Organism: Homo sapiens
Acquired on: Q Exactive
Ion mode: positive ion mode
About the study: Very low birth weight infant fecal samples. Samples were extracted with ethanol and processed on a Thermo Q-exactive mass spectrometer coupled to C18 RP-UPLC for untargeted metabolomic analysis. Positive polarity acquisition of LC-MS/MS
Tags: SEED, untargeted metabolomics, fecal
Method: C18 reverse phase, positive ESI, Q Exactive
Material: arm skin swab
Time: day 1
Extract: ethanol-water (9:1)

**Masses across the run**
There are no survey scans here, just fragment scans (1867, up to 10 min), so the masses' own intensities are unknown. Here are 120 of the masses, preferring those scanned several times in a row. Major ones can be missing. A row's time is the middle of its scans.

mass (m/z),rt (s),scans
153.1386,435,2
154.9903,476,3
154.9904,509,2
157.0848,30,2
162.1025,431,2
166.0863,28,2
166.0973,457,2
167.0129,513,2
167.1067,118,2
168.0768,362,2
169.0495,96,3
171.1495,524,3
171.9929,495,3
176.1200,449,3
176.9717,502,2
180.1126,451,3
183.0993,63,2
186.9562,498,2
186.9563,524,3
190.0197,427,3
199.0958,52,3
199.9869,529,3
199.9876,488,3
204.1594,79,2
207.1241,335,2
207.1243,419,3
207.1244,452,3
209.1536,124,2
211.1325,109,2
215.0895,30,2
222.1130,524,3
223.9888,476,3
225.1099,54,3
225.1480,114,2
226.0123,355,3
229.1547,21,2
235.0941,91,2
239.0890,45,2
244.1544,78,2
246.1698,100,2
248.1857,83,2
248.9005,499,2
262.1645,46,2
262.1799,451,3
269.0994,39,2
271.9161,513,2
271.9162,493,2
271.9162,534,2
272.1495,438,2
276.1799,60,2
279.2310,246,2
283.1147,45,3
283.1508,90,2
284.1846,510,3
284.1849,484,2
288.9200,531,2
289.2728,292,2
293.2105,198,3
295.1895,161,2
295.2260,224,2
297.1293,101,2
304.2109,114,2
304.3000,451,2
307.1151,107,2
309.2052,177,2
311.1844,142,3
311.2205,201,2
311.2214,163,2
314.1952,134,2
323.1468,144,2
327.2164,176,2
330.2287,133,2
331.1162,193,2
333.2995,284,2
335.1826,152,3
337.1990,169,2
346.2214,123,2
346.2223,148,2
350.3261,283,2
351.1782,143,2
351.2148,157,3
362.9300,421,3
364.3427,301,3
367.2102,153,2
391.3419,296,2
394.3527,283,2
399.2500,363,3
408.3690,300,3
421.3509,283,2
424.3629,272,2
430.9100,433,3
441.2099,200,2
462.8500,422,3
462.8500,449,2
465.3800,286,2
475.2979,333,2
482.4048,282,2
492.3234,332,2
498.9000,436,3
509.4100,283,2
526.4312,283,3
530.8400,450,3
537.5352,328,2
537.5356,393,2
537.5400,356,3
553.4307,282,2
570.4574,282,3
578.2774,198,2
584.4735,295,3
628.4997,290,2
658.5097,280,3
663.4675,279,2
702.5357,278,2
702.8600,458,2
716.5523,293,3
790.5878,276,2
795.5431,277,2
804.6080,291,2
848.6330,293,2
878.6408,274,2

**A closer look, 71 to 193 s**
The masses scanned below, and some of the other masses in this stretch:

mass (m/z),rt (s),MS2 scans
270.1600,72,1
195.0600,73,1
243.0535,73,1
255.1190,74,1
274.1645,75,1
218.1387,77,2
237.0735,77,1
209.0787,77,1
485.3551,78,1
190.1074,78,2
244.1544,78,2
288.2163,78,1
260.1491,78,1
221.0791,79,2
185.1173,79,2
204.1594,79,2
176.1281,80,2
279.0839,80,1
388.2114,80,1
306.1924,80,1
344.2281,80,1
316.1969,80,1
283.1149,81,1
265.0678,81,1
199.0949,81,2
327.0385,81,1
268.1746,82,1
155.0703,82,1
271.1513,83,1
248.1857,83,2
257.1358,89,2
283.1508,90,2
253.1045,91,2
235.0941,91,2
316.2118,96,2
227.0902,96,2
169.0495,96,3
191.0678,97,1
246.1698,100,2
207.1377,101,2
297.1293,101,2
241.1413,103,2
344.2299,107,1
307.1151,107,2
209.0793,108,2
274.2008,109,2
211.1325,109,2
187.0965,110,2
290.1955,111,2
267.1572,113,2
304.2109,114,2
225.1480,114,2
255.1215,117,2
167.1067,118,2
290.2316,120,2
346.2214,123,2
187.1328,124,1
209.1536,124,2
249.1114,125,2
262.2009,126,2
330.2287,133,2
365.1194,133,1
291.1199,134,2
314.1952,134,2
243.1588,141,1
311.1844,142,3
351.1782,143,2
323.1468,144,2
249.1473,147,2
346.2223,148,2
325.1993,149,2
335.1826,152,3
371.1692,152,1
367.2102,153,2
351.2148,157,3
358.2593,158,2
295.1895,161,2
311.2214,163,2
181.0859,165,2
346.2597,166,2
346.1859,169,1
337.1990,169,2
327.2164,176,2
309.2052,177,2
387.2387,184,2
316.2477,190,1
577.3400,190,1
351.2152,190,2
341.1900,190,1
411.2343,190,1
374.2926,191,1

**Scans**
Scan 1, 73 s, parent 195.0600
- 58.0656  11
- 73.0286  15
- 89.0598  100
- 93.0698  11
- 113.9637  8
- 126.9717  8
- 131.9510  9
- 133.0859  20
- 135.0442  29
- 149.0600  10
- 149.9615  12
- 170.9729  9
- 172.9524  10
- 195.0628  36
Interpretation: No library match. No confident formula. Low-mass fragments fit 93.0698 C7H9+.

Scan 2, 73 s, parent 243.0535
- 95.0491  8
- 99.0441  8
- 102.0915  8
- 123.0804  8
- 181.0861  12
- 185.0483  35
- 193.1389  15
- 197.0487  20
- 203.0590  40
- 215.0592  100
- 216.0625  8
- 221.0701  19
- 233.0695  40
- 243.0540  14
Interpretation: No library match. No confident formula. Neutral losses: CO to 215.0592, CH2O2 to 197.0487.

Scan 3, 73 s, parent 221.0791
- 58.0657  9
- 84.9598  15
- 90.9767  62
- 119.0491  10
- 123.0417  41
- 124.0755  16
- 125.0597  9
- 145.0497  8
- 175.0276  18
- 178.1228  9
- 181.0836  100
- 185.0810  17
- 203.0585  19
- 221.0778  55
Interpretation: Best ion formula, uncertain: C10H14NaO4+. Confidence 0.64.
Fragment ions: 119.0491 C8H7O+ | 123.0417 C5H8NaO2+ | 125.0597 C7H9O2+ | 145.0497 C6H9O4+ | 185.0810 C9H13O4+ | 221.0778 C10H14NaO4+ precursor

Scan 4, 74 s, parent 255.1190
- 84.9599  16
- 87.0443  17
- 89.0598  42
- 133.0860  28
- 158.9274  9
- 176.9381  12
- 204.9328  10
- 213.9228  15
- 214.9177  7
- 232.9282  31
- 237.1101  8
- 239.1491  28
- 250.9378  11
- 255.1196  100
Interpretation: Best ion formula, uncertain: C11H20NaO5+. A better scan would help confirm this.

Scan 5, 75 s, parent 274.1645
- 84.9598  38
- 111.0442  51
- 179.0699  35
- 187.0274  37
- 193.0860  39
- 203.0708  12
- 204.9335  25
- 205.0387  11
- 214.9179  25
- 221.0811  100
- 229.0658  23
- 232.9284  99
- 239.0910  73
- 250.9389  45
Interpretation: Best ion formula, uncertain: C13H24NO5+. Much of the strong signal is not assigned to this ion.

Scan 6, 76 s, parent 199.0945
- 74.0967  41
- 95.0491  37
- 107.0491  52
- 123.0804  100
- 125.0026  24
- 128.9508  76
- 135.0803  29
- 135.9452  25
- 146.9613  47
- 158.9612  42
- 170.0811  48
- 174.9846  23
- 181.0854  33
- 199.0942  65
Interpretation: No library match. No confident formula.

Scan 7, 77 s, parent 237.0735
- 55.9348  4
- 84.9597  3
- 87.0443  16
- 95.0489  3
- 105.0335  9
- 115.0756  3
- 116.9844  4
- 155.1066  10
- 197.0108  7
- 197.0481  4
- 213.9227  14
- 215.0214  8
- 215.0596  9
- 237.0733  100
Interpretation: Best ion formula, uncertain: C10H14NaO5+. A better scan would help confirm this.

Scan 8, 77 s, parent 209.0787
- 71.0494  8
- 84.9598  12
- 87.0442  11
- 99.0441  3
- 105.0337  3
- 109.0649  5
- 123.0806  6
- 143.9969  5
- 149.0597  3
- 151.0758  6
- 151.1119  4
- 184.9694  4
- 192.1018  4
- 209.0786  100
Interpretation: Likely formula C9H14O4 ([M+Na]+, ion C9H14NaO4+). This ion alone may not settle the call. Confidence 0.78.
Fragment ions: 71.0494 C4H7O+ | 87.0442 C4H7O2+ | 99.0441 C5H7O2+ | 105.0337 C7H5O+ | 109.0649 C7H9O+ | 123.0806 C8H11O+ | 149.0597 C9H9O2+ | 151.0758 C9H11O2+ | 209.0786 C9H14NaO4+ precursor

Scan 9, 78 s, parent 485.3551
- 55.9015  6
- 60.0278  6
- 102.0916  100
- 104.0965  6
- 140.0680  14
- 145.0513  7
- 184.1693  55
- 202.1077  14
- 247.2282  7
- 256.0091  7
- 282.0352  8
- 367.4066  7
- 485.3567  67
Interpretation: Likely formula C26H48N2O6 ([M+H]+, ion C26H49N2O6+). Confidence 0.85.
Ranked candidates for C26H48N2O6 [M+H]+: CC1(C)CC(OC(=O)CCC(=O)OC2CC(C)(C)N(CCO)C(C)(C)C2)CC(C)(C)N1CCO, p=0.46 | CCON1C(C)(C)CC(OC(=O)CCC(=O)OC2CC(C)(C)N(OCC)C(C)(C)C2)CC1(C)C, p=0.11 | CC1(C)CC(C(CC(=O)O)(C(=O)O)C2CC(C)(C)N(CCO)C(C)(C)C2)CC(C)(C)N1CCO, p=0.04 | CC(C)C1CC(OC(=O)CCC(=O)OC2CC(C(C)C)N(O)C(C(C)C)C2)CC(C(C)C)N1O, p=0.03 | CC(O)N1C(C)(C)CC(OC(=O)CCC(=O)OC2CC(C)(C)N(C(C)O)C(C)(C)C2)CC1(C)C, p=0.03 | something else, p=0.33
Fragment ions: 102.0916 C5H12NO+ | 184.1693 C11H22NO+ | 202.1077 C9H16NO4+ | 247.2282 C14H31O3+ | 485.3567 C26H49N2O6+ precursor

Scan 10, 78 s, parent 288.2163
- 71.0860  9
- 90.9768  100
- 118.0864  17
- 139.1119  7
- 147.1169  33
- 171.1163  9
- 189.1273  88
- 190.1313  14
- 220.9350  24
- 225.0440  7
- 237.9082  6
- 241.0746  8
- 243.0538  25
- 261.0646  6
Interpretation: Best ion formula, uncertain: C15H30NO4+. A better scan would help confirm this. Much of the strong signal is not assigned to this ion.

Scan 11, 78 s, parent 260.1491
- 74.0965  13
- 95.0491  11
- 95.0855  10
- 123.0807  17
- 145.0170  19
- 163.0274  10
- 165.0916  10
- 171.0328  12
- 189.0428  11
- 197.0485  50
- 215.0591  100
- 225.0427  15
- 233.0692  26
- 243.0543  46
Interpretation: Best ion formula, uncertain: C12H22NO5+. A better scan would help confirm this. Much of the strong signal is not assigned to this ion.

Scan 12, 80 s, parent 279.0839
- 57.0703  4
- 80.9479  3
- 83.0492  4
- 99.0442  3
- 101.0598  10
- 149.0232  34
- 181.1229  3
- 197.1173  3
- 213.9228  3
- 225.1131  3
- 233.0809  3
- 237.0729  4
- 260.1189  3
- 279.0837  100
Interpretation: Best ion formula, uncertain: C12H16NaO6+. Confidence 0.79.
Ranked candidates for C12H16O6 [M+Na]+: Diethylsuccinoylsuccinate, CCOC(=O)C1=C(O)CC(C(=O)OCC)=C(O)C1, p=0.11 | something else, p=0.89
Fragment ions: 57.0703 C4H9+ | 83.0492 C5H7O+ | 99.0442 C5H7O2+ | 101.0598 C5H9O2+ | 149.0232 C8H5O3+ | 237.0729 C10H14NaO5+ | 279.0837 C12H16NaO6+ precursor

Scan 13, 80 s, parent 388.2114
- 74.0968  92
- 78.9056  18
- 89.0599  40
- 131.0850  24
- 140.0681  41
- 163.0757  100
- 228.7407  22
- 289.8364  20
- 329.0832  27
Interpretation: Best ion formula, uncertain: C22H30NO5+. Confidence 0.64.
Fragment ions: 74.0968 C4H12N+ | 131.0850 C10H11+ | 163.0757 C10H11O2+

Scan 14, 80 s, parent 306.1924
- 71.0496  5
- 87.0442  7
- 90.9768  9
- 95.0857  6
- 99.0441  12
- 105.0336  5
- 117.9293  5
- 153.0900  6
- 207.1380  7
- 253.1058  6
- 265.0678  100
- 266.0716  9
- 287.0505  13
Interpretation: Best ion formula, uncertain: C14H28NO6+. A better scan would help confirm this. Much of the strong signal is not assigned to this ion.

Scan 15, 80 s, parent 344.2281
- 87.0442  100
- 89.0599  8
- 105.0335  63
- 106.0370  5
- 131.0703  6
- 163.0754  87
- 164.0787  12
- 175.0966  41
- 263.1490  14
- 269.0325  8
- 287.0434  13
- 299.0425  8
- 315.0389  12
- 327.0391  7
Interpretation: [M+NH4]+ of C14H30O8, probably heptaethylene glycol, OCCOCCOCCOCCOCCOCCOCCO. Confidence 0.70.
Ranked candidates for C14H30O8 [M+NH4]+: heptaethylene glycol, OCCOCCOCCOCCOCCOCCOCCO, p=0.70 | something else, p=0.30
Fragment ions: 87.0442 C4H7O2+ | 89.0599 C4H9O2+ | 105.0335 C7H5O+ | 131.0703 C6H11O3+ | 163.0754 C10H11O2+ | 175.0966 C8H15O4+ | 263.1490 C12H23O6+

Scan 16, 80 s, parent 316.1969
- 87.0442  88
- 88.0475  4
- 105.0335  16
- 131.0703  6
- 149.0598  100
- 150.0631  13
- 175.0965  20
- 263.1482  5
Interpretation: Best ion formula, uncertain: C12H30NO8+. This ion alone may not settle the call. Confidence 0.51.
Fragment ions: 87.0442 C4H7O2+ | 105.0335 C7H5O+ | 131.0703 C6H11O3+ | 149.0598 C9H9O2+ | 263.1482 C12H23O6+

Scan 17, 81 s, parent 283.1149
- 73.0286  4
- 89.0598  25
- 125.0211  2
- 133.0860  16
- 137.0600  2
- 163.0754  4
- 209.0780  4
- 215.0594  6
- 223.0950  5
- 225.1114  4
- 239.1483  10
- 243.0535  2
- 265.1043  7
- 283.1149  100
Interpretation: Composition C12H20NaO6+; not identified further. Confidence 0.93.
Fragment ions: 73.0286 C3H5O2+ | 89.0598 C4H9O2+ | 125.0211 C4H6NaO3+ | 133.0860 C6H13O3+ | 137.0600 C8H9O2+ | 163.0754 C10H11O2+ | 209.0780 C9H14NaO4+ | 223.0950 C10H16NaO4+ | 225.1114 C12H17O4+ | 265.1043 C12H18NaO5+ | 283.1149 C12H20NaO6+ precursor

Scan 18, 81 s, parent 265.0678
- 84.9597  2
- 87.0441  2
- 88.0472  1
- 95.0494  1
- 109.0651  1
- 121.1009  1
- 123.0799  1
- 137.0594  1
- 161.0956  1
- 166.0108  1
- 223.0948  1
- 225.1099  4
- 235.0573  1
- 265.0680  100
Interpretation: Composition C11H14NaO6+; not identified further. This ion alone may not settle the call.

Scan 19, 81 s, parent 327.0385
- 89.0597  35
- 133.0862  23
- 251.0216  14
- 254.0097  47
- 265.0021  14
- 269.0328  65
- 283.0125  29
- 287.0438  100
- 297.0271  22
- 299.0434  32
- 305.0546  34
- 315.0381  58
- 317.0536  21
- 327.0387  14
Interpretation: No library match. No confident formula. Neutral losses: CO to 299.0434, CH2O to 297.0271. Low-mass fragments fit 133.0862 C6H13O3+, 89.0597 C4H9O2+. Often a marker: 133.0862 (polyethylene glycol unit), 89.0597 (polyethylene glycol unit); isomers are possible.

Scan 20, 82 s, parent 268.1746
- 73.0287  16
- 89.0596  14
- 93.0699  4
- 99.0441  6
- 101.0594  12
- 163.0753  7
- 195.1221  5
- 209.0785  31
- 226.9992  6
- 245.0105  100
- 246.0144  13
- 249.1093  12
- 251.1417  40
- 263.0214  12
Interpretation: Composition C11H26NO6+; not identified further. A better scan would help confirm this.

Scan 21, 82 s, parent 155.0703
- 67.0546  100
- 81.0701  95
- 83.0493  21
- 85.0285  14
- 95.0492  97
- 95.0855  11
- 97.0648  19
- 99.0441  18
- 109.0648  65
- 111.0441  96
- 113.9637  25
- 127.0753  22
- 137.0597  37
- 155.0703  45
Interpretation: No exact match. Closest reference: Monomethyl glutaric acid, COC(=O)CCCC(=O)O ([M+H-H2O]+ 129.0546), shifted by +26.0157 (+C2H2). 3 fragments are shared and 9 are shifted. Ion formula C8H11O3+. Treat the relationship as a lead only.
Fragment ions: 67.0546 C5H7+ | 81.0701 C6H9+ | 83.0493 C5H7O+ | 85.0285 C4H5O2+ | 95.0492 C6H7O+ | 97.0648 C6H9O+ | 99.0441 C5H7O2+ | 109.0648 C7H9O+ | 111.0441 C6H7O2+ | 137.0597 C8H9O2+ | 155.0703 C8H11O3+ precursor

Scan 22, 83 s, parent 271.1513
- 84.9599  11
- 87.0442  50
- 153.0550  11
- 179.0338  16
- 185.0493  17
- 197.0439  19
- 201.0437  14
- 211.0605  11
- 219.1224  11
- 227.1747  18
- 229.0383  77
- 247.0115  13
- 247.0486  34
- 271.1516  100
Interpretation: Best ion formula, uncertain: C12H24NaO5+. The call may need more than this one scan. Much of the strong signal is not assigned to this ion.

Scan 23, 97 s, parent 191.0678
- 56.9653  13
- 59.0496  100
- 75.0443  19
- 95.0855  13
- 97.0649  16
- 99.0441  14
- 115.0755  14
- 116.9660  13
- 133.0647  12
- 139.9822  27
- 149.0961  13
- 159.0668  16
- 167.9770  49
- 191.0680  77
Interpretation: Composition C9H12NaO3+; not identified further. This ion alone may not settle the call. Confidence 0.95.
Fragment ions: 59.0496 C3H7O+ | 75.0443 C3H7O2+ | 95.0855 C7H11+ | 97.0649 C6H9O+ | 99.0441 C5H7O2+ | 115.0755 C6H11O2+ | 133.0647 C9H9O+ | 191.0680 C9H12NaO3+ precursor

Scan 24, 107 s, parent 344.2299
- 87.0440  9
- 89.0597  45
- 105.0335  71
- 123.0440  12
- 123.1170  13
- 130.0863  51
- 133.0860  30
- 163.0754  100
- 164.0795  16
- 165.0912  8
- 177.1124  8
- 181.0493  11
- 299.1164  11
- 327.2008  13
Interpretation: Composition C14H34NO8+; not identified further. Confidence 0.99. Class: Organooxygen compounds.
Fragment ions: 87.0440 C4H7O2+ | 89.0597 C4H9O2+ | 105.0335 C7H5O+ | 123.0440 C7H7O2+ | 123.1170 C9H15+ | 133.0860 C6H13O3+ | 163.0754 C10H11O2+ | 165.0912 C10H13O2+ | 177.1124 C8H17O4+ | 327.2008 C14H31O8+

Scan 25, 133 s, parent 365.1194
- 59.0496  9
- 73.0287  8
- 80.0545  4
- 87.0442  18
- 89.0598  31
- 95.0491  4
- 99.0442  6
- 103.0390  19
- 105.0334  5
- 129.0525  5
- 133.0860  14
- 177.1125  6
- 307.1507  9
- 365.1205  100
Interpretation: Likely formula C16H22O8 ([M+Na]+, ion C16H22NaO8+). Confidence 0.92. Class: Benzene and substituted derivatives.
Fragment ions: 59.0496 C3H7O+ | 73.0287 C3H5O2+ | 87.0442 C4H7O2+ | 89.0598 C4H9O2+ | 95.0491 C6H7O+ | 99.0442 C5H7O2+ | 103.0390 C4H7O3+ | 105.0334 C7H5O+ | 129.0525 C4H10NaO3+ | 133.0860 C6H13O3+ | 177.1125 C8H17O4+ | 365.1205 C16H22NaO8+ precursor

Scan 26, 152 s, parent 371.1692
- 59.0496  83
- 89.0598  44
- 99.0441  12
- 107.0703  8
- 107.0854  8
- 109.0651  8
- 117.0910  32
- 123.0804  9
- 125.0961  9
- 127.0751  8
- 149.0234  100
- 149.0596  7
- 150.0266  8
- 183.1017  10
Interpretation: Best ion formula, uncertain: C18H27O8+. This ion alone may not settle the call. Confidence 0.59.
Fragment ions: 59.0496 C3H7O+ | 89.0598 C4H9O2+ | 99.0441 C5H7O2+ | 107.0703 C4H11O3+ | 107.0854 C8H11+ | 109.0651 C7H9O+ | 117.0910 C6H13O2+ | 123.0804 C8H11O+ | 125.0961 C8H13O+ | 127.0751 C7H11O2+ | 149.0234 C8H5O3+ | 149.0596 C9H9O2+ | 183.1017 C10H15O3+

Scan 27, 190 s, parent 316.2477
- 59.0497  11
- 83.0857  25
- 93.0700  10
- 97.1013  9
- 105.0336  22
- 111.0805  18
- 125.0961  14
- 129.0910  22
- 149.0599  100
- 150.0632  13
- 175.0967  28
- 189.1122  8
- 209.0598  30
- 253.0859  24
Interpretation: Best ion formula, uncertain: C17H34NO4+. A better scan would help confirm this. Confidence 0.83.
Fragment ions: 59.0497 C3H7O+ | 83.0857 C6H11+ | 93.0700 C7H9+ | 97.1013 C7H13+ | 105.0336 C7H5O+ | 111.0805 C7H11O+ | 125.0961 C8H13O+ | 129.0910 C7H13O2+ | 149.0599 C9H9O2+ | 175.0967 C8H15O4+ | 189.1122 C9H17O4+

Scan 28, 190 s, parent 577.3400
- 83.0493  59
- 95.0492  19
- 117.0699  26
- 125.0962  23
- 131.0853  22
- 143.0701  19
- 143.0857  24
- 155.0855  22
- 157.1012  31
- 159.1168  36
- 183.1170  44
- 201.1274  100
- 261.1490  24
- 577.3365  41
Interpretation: Best ion formula, uncertain: C32H49O9+. A better scan would help confirm this. Confidence 0.82.
Fragment ions: 83.0493 C5H7O+ | 95.0492 C6H7O+ | 117.0699 C9H9+ | 125.0962 C8H13O+ | 131.0853 C10H11+ | 143.0701 C7H11O3+ | 143.0857 C11H11+ | 155.0855 C12H11+ | 157.1012 C12H13+ | 159.1168 C12H15+ | 183.1170 C14H15+ | 201.1274 C14H17O+ | 261.1490 C16H21O3+ | 577.3365 C32H49O9+ precursor

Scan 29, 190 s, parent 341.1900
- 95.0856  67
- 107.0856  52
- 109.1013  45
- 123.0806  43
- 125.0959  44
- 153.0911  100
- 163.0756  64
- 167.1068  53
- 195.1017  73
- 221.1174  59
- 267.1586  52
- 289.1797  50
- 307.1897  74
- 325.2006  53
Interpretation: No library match. No confident formula. Low-mass fragments fit 123.0806 C8H11O+, 109.1013 C8H13+, 107.0856 C8H11+, 95.0856 C7H11+.

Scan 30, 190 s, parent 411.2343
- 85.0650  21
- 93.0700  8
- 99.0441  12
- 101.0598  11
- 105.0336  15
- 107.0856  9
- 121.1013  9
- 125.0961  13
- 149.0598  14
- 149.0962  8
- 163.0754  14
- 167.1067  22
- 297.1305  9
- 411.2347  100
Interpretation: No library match. Ranked ion formulas (unconfirmed): C17H35N2O9+, score 0.17. Low-mass fragments fit 121.1013 C9H13+, 107.0856 C8H11+, 101.0598 C5H9O2+, 93.0700 C7H9+, 85.0650 C5H9O+.

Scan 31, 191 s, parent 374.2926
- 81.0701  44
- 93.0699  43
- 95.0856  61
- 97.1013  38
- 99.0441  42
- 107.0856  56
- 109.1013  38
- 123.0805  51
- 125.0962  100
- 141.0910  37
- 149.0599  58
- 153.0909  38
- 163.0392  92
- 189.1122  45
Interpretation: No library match. No confident formula. Low-mass fragments fit 125.0962 C8H13O+, 109.1013 C8H13+, 107.0856 C8H11+, 97.1013 C7H13+, 95.0856 C7H11+, 93.0699 C7H9+, 81.0701 C6H9+.

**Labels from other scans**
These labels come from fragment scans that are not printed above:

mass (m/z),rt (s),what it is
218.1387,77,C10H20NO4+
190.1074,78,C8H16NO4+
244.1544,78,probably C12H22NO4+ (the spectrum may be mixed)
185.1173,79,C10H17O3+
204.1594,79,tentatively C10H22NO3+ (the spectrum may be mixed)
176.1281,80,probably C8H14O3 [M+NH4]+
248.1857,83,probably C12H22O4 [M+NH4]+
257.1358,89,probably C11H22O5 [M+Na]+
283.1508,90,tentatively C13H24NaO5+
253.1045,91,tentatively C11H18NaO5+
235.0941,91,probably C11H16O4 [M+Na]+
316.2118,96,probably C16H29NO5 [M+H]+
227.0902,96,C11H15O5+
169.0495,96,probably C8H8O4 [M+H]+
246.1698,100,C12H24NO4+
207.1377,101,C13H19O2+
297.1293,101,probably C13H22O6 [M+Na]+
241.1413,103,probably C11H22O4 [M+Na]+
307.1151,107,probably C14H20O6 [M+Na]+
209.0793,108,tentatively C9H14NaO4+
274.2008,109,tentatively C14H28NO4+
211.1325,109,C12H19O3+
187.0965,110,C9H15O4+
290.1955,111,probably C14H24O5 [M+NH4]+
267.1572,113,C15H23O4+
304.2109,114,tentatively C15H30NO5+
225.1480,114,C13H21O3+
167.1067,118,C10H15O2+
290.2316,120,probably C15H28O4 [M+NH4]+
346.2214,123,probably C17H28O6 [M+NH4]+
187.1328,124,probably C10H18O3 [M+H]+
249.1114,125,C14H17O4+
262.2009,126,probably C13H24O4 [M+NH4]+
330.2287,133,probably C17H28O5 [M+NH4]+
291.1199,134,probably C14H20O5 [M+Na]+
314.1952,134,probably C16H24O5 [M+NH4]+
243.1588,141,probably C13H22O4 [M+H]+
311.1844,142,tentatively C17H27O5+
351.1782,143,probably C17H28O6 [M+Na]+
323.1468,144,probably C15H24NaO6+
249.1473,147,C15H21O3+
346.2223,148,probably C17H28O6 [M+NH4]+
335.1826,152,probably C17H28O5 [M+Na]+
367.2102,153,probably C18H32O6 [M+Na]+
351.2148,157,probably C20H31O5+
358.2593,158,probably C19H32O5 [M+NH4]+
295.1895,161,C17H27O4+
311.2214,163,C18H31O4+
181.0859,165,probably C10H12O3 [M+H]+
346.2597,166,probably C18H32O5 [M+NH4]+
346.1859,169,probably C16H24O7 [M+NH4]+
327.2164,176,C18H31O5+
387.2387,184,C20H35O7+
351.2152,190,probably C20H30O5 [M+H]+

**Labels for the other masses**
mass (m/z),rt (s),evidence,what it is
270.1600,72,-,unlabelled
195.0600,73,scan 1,unlabelled
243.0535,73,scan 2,unlabelled
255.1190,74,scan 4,tentatively C11H20NaO5+
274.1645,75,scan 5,tentatively C13H24NO5+ (the spectrum may be mixed)
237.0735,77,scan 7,tentatively C10H14NaO5+
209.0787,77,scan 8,probably C9H14O4 [M+Na]+
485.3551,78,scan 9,probably C26H48N2O6 [M+H]+
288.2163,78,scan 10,tentatively C15H30NO4+ (the spectrum may be mixed)
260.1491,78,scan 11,tentatively C12H22NO5+ (the spectrum may be mixed)
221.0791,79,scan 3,tentatively C10H14NaO4+
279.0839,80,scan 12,tentatively C12H16NaO6+
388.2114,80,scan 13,tentatively C22H30NO5+
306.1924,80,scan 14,tentatively C14H28NO6+ (the spectrum may be mixed)
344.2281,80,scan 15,"likely heptaethylene glycol, C14H30O8 [M+NH4]+, usually a lab contaminant"
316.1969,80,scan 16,tentatively C12H30NO8+
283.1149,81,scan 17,C12H20NaO6+
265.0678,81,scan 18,probably C11H14NaO6+
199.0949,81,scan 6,unlabelled
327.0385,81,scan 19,unlabelled
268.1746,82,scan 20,probably C11H26NO6+
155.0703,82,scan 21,C8H11O3+
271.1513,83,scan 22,tentatively C12H24NaO5+ (the spectrum may be mixed)
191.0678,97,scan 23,probably C9H12NaO3+
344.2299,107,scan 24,C14H34NO8+
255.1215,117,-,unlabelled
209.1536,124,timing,probably [M+H-2H2O]+ of the molecule that gives 262.2009 (C13H24O4)
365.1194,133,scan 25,probably C16H22O8 [M+Na]+
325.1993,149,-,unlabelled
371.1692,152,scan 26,tentatively C18H27O8+
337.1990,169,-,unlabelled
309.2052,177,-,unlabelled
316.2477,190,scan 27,tentatively C17H34NO4+
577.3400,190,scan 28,tentatively C32H49O9+
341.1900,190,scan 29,unlabelled
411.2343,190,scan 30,unlabelled
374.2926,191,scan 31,unlabelled

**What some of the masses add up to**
- At 126 s, 2 masses probably come from one molecule, C13H24O4: 262.2009 [M+NH4]+ and 209.1536 [M+H-2H2O]+.